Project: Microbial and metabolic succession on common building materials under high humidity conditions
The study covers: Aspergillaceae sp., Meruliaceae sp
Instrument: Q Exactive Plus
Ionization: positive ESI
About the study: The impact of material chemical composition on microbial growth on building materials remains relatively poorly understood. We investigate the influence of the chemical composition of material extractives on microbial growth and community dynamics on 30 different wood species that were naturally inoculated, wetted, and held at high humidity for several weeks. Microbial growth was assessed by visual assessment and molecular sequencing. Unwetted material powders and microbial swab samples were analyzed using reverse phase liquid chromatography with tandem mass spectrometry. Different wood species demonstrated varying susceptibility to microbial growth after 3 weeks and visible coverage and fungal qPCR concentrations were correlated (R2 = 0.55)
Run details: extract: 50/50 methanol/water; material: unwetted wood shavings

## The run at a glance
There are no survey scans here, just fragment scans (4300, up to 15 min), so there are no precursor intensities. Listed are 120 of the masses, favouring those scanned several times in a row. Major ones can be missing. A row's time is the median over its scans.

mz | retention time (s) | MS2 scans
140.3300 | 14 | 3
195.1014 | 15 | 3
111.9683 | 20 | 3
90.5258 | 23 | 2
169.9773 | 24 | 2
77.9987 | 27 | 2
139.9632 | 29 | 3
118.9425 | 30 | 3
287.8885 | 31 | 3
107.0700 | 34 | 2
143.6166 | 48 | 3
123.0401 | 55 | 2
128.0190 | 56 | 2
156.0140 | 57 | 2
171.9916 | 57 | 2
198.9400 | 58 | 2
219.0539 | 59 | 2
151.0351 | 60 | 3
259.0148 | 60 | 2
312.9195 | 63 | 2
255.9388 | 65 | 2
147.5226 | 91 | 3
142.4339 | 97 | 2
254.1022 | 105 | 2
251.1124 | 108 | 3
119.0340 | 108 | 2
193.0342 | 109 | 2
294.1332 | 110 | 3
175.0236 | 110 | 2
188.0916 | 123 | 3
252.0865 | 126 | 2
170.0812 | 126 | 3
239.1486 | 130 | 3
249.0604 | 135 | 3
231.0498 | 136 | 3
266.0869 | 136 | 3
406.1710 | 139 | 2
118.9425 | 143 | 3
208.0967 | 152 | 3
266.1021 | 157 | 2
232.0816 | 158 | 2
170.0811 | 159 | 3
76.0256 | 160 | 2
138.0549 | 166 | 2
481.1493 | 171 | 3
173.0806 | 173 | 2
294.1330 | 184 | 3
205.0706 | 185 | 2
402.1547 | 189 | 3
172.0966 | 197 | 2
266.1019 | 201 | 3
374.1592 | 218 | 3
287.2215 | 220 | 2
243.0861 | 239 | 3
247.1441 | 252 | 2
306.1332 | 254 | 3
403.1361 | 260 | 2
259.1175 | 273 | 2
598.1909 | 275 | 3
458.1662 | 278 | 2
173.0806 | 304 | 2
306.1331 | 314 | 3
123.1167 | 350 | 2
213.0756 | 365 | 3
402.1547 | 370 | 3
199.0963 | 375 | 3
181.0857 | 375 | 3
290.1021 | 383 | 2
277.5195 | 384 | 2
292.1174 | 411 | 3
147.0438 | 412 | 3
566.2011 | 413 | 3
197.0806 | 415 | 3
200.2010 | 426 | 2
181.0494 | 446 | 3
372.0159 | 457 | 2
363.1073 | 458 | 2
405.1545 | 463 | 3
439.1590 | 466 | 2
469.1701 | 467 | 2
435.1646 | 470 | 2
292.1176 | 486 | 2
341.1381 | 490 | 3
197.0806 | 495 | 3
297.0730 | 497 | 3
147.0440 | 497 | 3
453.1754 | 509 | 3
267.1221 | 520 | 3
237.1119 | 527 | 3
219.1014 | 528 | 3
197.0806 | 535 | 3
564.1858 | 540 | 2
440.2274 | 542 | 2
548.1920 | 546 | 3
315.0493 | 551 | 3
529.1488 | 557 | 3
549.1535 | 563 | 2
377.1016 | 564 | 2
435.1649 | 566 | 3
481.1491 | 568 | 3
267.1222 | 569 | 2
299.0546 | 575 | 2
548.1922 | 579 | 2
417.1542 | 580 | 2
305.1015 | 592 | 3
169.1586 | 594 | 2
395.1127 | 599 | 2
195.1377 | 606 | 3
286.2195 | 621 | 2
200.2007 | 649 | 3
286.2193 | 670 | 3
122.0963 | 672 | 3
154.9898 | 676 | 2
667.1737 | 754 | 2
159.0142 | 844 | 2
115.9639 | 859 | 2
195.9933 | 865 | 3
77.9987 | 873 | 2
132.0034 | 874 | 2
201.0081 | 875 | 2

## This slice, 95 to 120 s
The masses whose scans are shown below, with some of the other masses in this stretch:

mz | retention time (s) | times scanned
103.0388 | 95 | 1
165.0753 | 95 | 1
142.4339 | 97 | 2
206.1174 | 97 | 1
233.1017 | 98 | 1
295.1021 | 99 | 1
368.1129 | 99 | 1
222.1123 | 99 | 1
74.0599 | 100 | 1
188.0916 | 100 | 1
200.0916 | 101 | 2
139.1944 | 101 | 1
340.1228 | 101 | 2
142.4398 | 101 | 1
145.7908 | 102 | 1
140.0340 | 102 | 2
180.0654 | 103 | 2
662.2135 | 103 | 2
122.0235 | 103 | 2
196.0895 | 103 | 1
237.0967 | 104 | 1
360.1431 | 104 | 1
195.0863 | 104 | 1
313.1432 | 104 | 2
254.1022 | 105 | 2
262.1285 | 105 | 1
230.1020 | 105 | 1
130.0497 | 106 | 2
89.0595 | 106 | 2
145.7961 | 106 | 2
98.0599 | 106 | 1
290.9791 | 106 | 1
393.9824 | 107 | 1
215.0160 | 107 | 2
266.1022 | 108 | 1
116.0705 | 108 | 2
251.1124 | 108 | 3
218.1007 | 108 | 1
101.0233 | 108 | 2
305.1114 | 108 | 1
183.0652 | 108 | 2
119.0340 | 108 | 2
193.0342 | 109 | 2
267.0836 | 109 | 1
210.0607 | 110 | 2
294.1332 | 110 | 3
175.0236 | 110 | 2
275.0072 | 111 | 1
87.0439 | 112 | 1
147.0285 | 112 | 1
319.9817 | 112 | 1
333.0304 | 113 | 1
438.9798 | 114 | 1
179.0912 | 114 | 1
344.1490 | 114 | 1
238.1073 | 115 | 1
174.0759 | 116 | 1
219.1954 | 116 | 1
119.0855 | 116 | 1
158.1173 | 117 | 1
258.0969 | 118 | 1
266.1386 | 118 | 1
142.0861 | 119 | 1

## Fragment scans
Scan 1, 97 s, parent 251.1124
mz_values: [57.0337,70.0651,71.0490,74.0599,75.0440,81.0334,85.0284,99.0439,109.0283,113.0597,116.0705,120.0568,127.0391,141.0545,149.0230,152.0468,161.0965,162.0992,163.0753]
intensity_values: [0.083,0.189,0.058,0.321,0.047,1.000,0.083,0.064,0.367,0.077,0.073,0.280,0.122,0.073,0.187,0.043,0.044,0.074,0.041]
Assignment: By mass alone: 116.0705 C5H10NO2+, 113.0597 C6H9O2+, 99.0439 C5H7O2+, 85.0284 C4H5O2+, 74.0599 C3H8NO+, 71.0490 C4H7O+, 70.0651 C4H8N+, 57.0337 C3H5O+. Possible markers: 70.0651 (proline immonium). No formula scored well. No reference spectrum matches.

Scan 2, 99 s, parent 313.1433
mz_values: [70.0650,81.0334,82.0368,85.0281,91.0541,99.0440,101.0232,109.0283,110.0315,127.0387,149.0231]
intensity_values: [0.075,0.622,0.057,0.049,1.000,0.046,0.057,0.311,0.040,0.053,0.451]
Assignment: Benzyl butyl phthalate, CCCCOC(=O)c1ccccc1C(=O)OCc1ccccc1 or a close isomer (C19H20O4, [M+H]+). Class: Benzene and substituted derivatives.
Assigned peaks: 81.0334: C5H5O+; 85.0281: C4H5O2+; 91.0541: C7H7+; 99.0440: C5H7O2+; 101.0232: C4H5O3+; 109.0283: C6H5O2+; 127.0387: C6H7O3+; 149.0231: C8H5O3+

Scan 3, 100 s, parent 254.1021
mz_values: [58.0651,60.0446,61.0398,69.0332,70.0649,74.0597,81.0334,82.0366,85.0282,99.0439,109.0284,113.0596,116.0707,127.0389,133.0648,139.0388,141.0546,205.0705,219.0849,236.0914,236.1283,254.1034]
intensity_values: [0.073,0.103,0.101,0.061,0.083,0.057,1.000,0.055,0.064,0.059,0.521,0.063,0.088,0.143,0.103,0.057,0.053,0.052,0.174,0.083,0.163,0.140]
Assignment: Ion formula C12H16NO5+; adduct and structure open.
Assigned peaks: 58.0651: C3H8N+; 60.0446: C2H6NO+; 69.0332: C4H5O+; 70.0649: C4H8N+; 74.0597: C3H8NO+; 81.0334: C5H5O+; 85.0282: C4H5O2+; 99.0439: C5H7O2+; 109.0284: C6H5O2+; 113.0596: C6H9O2+; 116.0707: C5H10NO2+; 127.0389: C6H7O3+; 133.0648: C9H9O+; 139.0388: C7H7O3+; 141.0546: C7H9O3+; 236.0914: C12H14NO4+ (H2O lost); 254.1034: C12H16NO5+ precursor

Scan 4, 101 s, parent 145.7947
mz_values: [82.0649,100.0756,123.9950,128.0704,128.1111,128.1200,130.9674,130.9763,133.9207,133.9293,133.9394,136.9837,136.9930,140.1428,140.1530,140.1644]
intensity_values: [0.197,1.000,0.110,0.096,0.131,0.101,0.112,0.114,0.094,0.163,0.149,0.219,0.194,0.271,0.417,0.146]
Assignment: No formula scored well. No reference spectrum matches.

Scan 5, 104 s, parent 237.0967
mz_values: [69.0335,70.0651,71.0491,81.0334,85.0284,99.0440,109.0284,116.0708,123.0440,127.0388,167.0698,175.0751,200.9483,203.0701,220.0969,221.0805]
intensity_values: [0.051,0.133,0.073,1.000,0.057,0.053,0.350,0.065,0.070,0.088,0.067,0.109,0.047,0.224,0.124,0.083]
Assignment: By mass alone: 116.0708 C5H10NO2+, 99.0440 C5H7O2+, 85.0284 C4H5O2+, 71.0491 C4H7O+, 70.0651 C4H8N+, 69.0335 C4H5O+. No formula scored well. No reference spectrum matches.

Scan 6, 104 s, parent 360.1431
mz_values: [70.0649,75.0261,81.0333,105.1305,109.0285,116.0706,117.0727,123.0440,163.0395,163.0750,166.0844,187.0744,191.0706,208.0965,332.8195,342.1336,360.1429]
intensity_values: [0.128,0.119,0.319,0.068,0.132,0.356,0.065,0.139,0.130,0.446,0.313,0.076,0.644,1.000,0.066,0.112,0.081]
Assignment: By mass alone: 123.0440 C7H7O2+, 116.0706 C5H10NO2+, 109.0285 C6H5O2+, 81.0333 C5H5O+, 70.0649 C4H8N+. No formula scored well. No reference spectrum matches.

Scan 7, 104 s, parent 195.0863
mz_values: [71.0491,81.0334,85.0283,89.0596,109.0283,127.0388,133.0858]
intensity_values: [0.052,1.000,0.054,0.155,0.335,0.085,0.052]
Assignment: C7H15O6+; most likely C7H14O6 as [M+H]+. No structure assigned.
Chance of each structure for C7H14O6 [M+H]+: Quebrachitol, COC1C(O)C(O)C(O)C(O)C1O: 0.20; not listed: 0.80
Assigned peaks: 71.0491: C4H7O+; 81.0334: C5H5O+; 85.0283: C4H5O2+; 89.0596: C4H9O2+; 109.0283: C6H5O2+; 127.0388: C6H7O3+; 133.0858: C6H13O3+ (CH2O3 lost)

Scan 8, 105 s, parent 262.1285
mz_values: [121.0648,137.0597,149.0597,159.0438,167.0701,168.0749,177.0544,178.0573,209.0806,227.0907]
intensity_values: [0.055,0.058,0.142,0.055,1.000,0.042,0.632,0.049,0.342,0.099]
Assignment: Tentatively 1-(4-hydroxy-3,5-dimethoxyphenyl)propane-1,2,3-triol, COc1cc(C(O)C(O)CO)cc(OC)c1O (C11H16O6, [M+NH4]+). Class: Phenols.
Chance of each structure for C11H16O6 [M+NH4]+: 1-(4-hydroxy-3,5-dimethoxyphenyl)propane-1,2,3-triol, COc1cc(C(O)C(O)CO)cc(OC)c1O: 0.52; not listed: 0.48
Assigned peaks: 121.0648: C8H9O+; 137.0597: C8H9O2+; 149.0597: C9H9O2+; 159.0438: C10H7O2+; 167.0701: C9H11O3+; 177.0544: C10H9O3+; 209.0806: C11H13O4+ (2 H2O + NH3 lost); 227.0907: C11H15O5+ (H2O + NH3 lost)

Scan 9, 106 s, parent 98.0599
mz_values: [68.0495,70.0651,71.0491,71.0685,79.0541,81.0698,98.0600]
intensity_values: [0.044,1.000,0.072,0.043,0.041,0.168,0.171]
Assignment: C5H8NO+; most likely C5H7NO as [M+H]+. No structure assigned.
Chance of each structure: Proline, O=C(O)C1CCCN1 as [M+H-H2O]+: 0.05; 1-azabicyclo[3.1.0]hexan-6-one, O=C1C2CCCN12 as [M+H]+: 0.04; 3,4-dihydro-2H-pyrrole-5-carbaldehyde, O=CC1=NCCC1 as [M+H]+: 0.04; not listed: 0.87
Assigned peaks: 68.0495: C4H6N+ (CH2O lost); 70.0651: C4H8N+ (CO lost); 71.0491: C4H7O+ (HCN lost); 98.0600: C5H8NO+ precursor

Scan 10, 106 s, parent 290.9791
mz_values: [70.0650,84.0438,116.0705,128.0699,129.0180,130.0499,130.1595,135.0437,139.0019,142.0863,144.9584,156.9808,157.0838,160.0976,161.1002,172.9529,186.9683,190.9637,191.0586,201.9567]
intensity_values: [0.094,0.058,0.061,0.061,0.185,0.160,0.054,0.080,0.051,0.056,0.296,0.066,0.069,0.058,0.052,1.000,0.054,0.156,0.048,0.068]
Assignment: By mass alone: 129.0180 C5H5O4+, 84.0438 C4H6NO+, 70.0650 C4H8N+. No formula scored well. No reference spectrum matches.

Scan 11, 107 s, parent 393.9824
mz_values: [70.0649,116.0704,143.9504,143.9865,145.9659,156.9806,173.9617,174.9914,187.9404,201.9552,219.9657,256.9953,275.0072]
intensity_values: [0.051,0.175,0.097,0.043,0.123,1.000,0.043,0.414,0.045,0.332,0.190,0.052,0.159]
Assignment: Reads as inorganic or metal-containing ion. This scan alone may not settle the call.

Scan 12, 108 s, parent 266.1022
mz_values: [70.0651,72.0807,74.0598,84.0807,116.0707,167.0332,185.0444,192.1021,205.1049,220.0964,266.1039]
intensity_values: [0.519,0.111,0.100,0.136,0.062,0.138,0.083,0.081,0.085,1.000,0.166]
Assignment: C13H16NO5+; most likely C13H15NO5 as [M+H]+. No structure assigned.
Assigned peaks: 70.0651: C4H8N+; 72.0807: C4H10N+; 74.0598: C3H8NO+; 84.0807: C5H10N+; 116.0707: C5H10NO2+; 167.0332: C8H7O4+ (C5H9NO lost); 185.0444: C8H9O5+ (C5H7N lost); 192.1021: C11H14NO2+ (C2H2O3 lost); 220.0964: C12H14NO3+ (CH2O2 lost); 266.1039: C13H16NO5+ precursor

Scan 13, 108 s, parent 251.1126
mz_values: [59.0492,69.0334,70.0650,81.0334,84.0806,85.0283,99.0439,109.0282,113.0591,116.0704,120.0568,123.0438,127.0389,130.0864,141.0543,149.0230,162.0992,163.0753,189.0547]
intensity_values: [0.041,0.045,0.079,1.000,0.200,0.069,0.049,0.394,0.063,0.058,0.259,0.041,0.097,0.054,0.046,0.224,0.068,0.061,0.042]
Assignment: By mass alone: 130.0864 C6H12NO2+, 116.0704 C5H10NO2+, 113.0591 C6H9O2+, 85.0283 C4H5O2+, 84.0806 C5H10N+, 70.0650 C4H8N+. Possible markers: 84.0806 (lysine or pipecolate immonium). No formula scored well. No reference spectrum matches.

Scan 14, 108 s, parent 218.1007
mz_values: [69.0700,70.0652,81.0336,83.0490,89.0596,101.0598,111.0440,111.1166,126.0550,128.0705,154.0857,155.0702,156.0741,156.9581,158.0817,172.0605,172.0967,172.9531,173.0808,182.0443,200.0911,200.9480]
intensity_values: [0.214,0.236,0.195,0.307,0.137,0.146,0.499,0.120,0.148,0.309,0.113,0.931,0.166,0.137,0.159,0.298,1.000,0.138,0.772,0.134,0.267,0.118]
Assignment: Losses from the precursor: H2O to 200.0911, CH2O2 + H2O to 154.0857. By mass alone: 173.0808 C8H13O4+, 172.0967 C8H14NO3+, 172.0605 C7H10NO4+, 155.0702 C8H11O3+, 154.0857 C8H12NO2+, 128.0705 C6H10NO2+, 126.0550 C6H8NO2+, 111.0440 C6H7O2+, 101.0598 C5H9O2+, 89.0596 C4H9O2+, 83.0490 C5H7O+, 81.0336 C5H5O+, 70.0652 C4H8N+, 69.0700 C5H9+. Possible markers: 70.0652 (proline immonium). No formula scored well. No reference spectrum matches.

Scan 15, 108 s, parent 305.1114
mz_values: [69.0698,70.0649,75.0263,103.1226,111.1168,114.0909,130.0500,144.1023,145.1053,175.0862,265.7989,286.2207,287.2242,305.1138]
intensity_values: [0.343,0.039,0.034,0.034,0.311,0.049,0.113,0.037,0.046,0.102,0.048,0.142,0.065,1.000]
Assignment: By mass alone: 130.0500 C5H8NO3+, 114.0909 C6H12NO+, 111.1168 C8H15+, 103.1226 C5H15N2+, 70.0649 C4H8N+, 69.0698 C5H9+. No formula scored well. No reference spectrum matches.

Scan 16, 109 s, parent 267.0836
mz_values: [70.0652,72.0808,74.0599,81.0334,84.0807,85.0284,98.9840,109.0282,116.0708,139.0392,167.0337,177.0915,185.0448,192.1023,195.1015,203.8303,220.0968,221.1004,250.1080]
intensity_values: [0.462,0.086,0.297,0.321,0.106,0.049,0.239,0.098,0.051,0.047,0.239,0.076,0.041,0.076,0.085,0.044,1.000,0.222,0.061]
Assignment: Appears at about the same time as scan 8, and together they fit one molecule, C11H16O6, as [M+NH4]+ there and [M+Na]+ here. From this scan alone: By mass alone: 116.0708 C5H10NO2+, 109.0282 C6H5O2+, 84.0807 C5H10N+, 81.0334 C5H5O+, 74.0599 C3H8NO+, 72.0808 C4H10N+, 70.0652 C4H8N+. Possible markers: 70.0652 (proline immonium). No formula scored well. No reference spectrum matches.

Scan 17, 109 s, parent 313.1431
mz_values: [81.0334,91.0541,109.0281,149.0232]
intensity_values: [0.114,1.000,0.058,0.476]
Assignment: Benzyl butyl phthalate, CCCCOC(=O)c1ccccc1C(=O)OCc1ccccc1 or a close isomer (C19H20O4, [M+H]+). Class: Benzene and substituted derivatives.
Chance of each structure for C19H20O4 [M+H]+: Benzyl butyl phthalate, CCCCOC(=O)c1ccccc1C(=O)OCc1ccccc1: 0.47; not listed: 0.53
Assigned peaks: 81.0334: C5H5O+; 91.0541: C7H7+; 109.0281: C6H5O2+; 149.0232: C8H5O3+

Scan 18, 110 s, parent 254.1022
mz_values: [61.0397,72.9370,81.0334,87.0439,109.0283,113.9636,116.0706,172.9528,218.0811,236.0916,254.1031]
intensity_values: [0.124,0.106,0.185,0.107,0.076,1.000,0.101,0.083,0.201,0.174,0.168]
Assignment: Ion formula C12H16NO5+; adduct and structure open. This scan alone may not settle the call. Some main peaks are unassigned, so the spectrum may be mixed.

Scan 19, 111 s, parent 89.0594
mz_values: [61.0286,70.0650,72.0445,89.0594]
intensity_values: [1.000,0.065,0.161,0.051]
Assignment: [M+H]+ of C4H8O2; a weak lead is Ethyl acetate, CCOC(C)=O or something close to it.
Chance of each structure for C4H8O2 [M+H]+: Ethyl acetate, CCOC(C)=O: 0.41; not listed: 0.59
Assigned peaks: 61.0286: C2H5O2+ (C2H4 lost); 89.0594: C4H9O2+ precursor

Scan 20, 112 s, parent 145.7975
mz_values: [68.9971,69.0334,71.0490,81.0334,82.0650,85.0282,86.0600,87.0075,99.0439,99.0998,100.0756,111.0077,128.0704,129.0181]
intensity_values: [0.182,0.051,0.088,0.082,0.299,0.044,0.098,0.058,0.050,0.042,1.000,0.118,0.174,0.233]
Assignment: No formula scored well. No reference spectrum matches.

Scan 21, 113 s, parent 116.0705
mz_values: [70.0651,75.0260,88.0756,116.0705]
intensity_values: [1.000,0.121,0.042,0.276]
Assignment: Ion formula C5H10NO2+; adduct and structure open.
Assigned peaks: 70.0651: C4H8N+ (CH2O2 lost); 88.0756: C4H10NO+ (CO lost); 116.0705: C5H10NO2+ precursor

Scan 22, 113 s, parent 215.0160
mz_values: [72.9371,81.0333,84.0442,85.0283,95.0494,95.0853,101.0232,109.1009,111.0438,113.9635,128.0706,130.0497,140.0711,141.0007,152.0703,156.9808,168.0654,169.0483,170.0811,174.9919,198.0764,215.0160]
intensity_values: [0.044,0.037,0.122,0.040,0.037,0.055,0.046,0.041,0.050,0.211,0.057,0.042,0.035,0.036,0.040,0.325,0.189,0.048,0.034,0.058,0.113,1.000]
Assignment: By mass alone: 101.0232 C4H5O3+, 85.0283 C4H5O2+. No formula scored well. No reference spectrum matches.

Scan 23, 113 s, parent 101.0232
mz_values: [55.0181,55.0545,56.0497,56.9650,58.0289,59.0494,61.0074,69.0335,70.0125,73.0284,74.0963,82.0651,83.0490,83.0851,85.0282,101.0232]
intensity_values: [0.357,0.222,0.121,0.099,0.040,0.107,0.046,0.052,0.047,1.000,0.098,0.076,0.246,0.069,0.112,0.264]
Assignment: C4H5O3+; most likely C4H4O3 as [M+H]+. No structure assigned.
Assigned peaks: 55.0181: C3H3O+ (CH2O2 lost); 73.0284: C3H5O2+ (CO lost); 101.0232: C4H5O3+ precursor

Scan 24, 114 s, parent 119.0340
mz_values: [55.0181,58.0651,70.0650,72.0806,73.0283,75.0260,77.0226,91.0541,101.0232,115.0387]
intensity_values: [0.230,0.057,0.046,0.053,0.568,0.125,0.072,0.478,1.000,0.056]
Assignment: Ion formula C4H7O4+; adduct and structure open. This ion alone may not settle the call.
Assigned peaks: 55.0181: C3H3O+ (CH2O2 + H2O lost); 73.0283: C3H5O2+ (CH2O2 lost); 77.0226: C2H5O3+ (C2H2O lost); 101.0232: C4H5O3+ (H2O lost)

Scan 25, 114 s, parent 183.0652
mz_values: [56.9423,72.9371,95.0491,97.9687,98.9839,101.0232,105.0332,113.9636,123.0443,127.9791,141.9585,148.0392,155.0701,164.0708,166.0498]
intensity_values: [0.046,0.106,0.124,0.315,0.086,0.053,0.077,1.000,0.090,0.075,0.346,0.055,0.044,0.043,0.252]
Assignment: C9H11O4+; most likely C9H10O4 as [M+H]+. No structure assigned. Some main peaks are unassigned, so the spectrum may be mixed.

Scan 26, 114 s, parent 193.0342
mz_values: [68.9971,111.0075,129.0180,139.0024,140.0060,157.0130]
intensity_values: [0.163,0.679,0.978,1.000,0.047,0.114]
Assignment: Putatively Citric acid (C6H8O7, [M+H]+): O=C(O)CC(O)(CC(=O)O)C(=O)O A positional isomer or stereoisomer could give the same spectrum. Compound class: Carboxylic acids and derivatives.
Assigned peaks: 68.9971: C3HO2+; 111.0075: C5H3O3+; 129.0180: C5H5O4+ (CH2O2 + H2O lost); 157.0130: C6H5O5+ (2 H2O lost)

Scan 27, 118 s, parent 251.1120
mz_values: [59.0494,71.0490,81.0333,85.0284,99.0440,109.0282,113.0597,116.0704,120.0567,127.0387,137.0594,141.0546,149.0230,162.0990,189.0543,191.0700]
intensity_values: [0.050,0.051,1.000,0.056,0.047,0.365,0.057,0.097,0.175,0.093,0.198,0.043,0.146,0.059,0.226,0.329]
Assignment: C10H19O7+; most likely C10H18O7 as [M+H]+. No structure assigned. Class: Organooxygen compounds.
Assigned peaks: 59.0494: C3H7O+; 71.0490: C4H7O+; 81.0333: C5H5O+; 85.0284: C4H5O2+; 99.0440: C5H7O2+; 109.0282: C6H5O2+; 113.0597: C6H9O2+; 120.0567: C8H8O+•; 127.0387: C6H7O3+; 137.0594: C8H9O2+; 141.0546: C7H9O3+; 149.0230: C8H5O3+

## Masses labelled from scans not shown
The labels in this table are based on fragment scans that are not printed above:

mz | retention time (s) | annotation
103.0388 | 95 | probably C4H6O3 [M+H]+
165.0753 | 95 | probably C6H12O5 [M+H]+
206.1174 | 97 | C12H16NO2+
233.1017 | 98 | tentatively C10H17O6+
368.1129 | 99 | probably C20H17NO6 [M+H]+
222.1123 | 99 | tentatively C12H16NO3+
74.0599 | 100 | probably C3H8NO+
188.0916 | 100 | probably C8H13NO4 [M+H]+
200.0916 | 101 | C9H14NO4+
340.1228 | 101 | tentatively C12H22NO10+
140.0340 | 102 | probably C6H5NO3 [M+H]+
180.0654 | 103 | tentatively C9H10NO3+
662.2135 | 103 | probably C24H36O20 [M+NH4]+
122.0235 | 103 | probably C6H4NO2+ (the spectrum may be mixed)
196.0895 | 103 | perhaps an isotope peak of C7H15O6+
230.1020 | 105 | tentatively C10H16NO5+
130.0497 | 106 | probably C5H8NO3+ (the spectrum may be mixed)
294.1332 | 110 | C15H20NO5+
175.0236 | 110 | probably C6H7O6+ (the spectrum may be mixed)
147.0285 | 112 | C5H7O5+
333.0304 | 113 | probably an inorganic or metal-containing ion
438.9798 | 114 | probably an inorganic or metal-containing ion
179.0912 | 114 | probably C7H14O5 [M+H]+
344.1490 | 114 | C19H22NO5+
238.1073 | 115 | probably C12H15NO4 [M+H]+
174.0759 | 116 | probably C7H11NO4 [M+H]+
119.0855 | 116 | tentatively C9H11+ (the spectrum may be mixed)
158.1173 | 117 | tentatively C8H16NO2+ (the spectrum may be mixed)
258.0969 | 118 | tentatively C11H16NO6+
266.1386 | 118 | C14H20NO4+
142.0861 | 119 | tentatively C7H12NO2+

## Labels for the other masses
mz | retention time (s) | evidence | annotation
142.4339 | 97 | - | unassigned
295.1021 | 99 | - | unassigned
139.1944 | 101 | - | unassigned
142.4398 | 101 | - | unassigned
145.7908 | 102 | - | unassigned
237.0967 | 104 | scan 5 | unassigned
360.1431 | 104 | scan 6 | unassigned
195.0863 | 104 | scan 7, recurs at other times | probably C7H14O6 [M+H]+ (perhaps background, or a peak's tail)
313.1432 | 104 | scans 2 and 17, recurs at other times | Benzyl butyl phthalate or an isomer, C19H20O4 [M+H]+, usually a lab contaminant (perhaps background, or a peak's tail)
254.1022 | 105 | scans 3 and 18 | C12H16NO5+
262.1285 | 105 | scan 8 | tentatively 1-(4-hydroxy-3,5-dimethoxyphenyl)propane-1,2,3-triol, C11H16O6 [M+NH4]+
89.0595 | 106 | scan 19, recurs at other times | tentatively Ethyl acetate or an isomer, C4H8O2 [M+H]+, usually a lab contaminant (perhaps background, or a peak's tail)
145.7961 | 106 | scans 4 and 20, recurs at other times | unassigned (perhaps background, or a peak's tail)
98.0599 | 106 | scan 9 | probably C5H7NO [M+H]+
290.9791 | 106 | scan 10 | unassigned
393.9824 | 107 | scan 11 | probably an inorganic or metal-containing ion
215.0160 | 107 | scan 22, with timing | probably [M+Na]+ of the molecule that gives 193.0342 (putatively Citric acid)
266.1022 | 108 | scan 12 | probably C13H15NO5 [M+H]+
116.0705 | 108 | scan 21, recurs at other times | C5H10NO2+ (perhaps background, or a peak's tail)
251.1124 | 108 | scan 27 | probably C10H18O7 [M+H]+
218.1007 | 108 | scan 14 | unassigned
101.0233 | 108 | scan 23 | probably C4H4O3 [M+H]+
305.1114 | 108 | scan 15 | unassigned
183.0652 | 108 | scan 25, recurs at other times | probably C9H10O4 [M+H]+ (the spectrum may be mixed) (perhaps background, or a peak's tail)
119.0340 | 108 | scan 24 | probably C4H7O4+
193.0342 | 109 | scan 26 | putatively Citric acid, C6H8O7 [M+H]+
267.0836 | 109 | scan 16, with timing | probably [M+Na]+ of the molecule that gives 262.1285 (C11H16O6)
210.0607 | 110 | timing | probably [M+NH4]+ of the molecule that gives 193.0342 (putatively Citric acid)
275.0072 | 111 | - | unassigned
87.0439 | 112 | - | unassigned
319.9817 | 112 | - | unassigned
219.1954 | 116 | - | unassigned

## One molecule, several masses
- At 105 s, 2 masses probably come from one molecule, tentatively 1-(4-hydroxy-3,5-dimethoxyphenyl)propane-1,2,3-triol (C11H16O6): 262.1285 [M+NH4]+ and 267.0836 [M+Na]+.
- At 109 s, 3 masses probably come from one molecule, putatively Citric acid (C6H8O7): 193.0342 [M+H]+, 215.0160 [M+Na]+ and 210.0607 [M+NH4]+.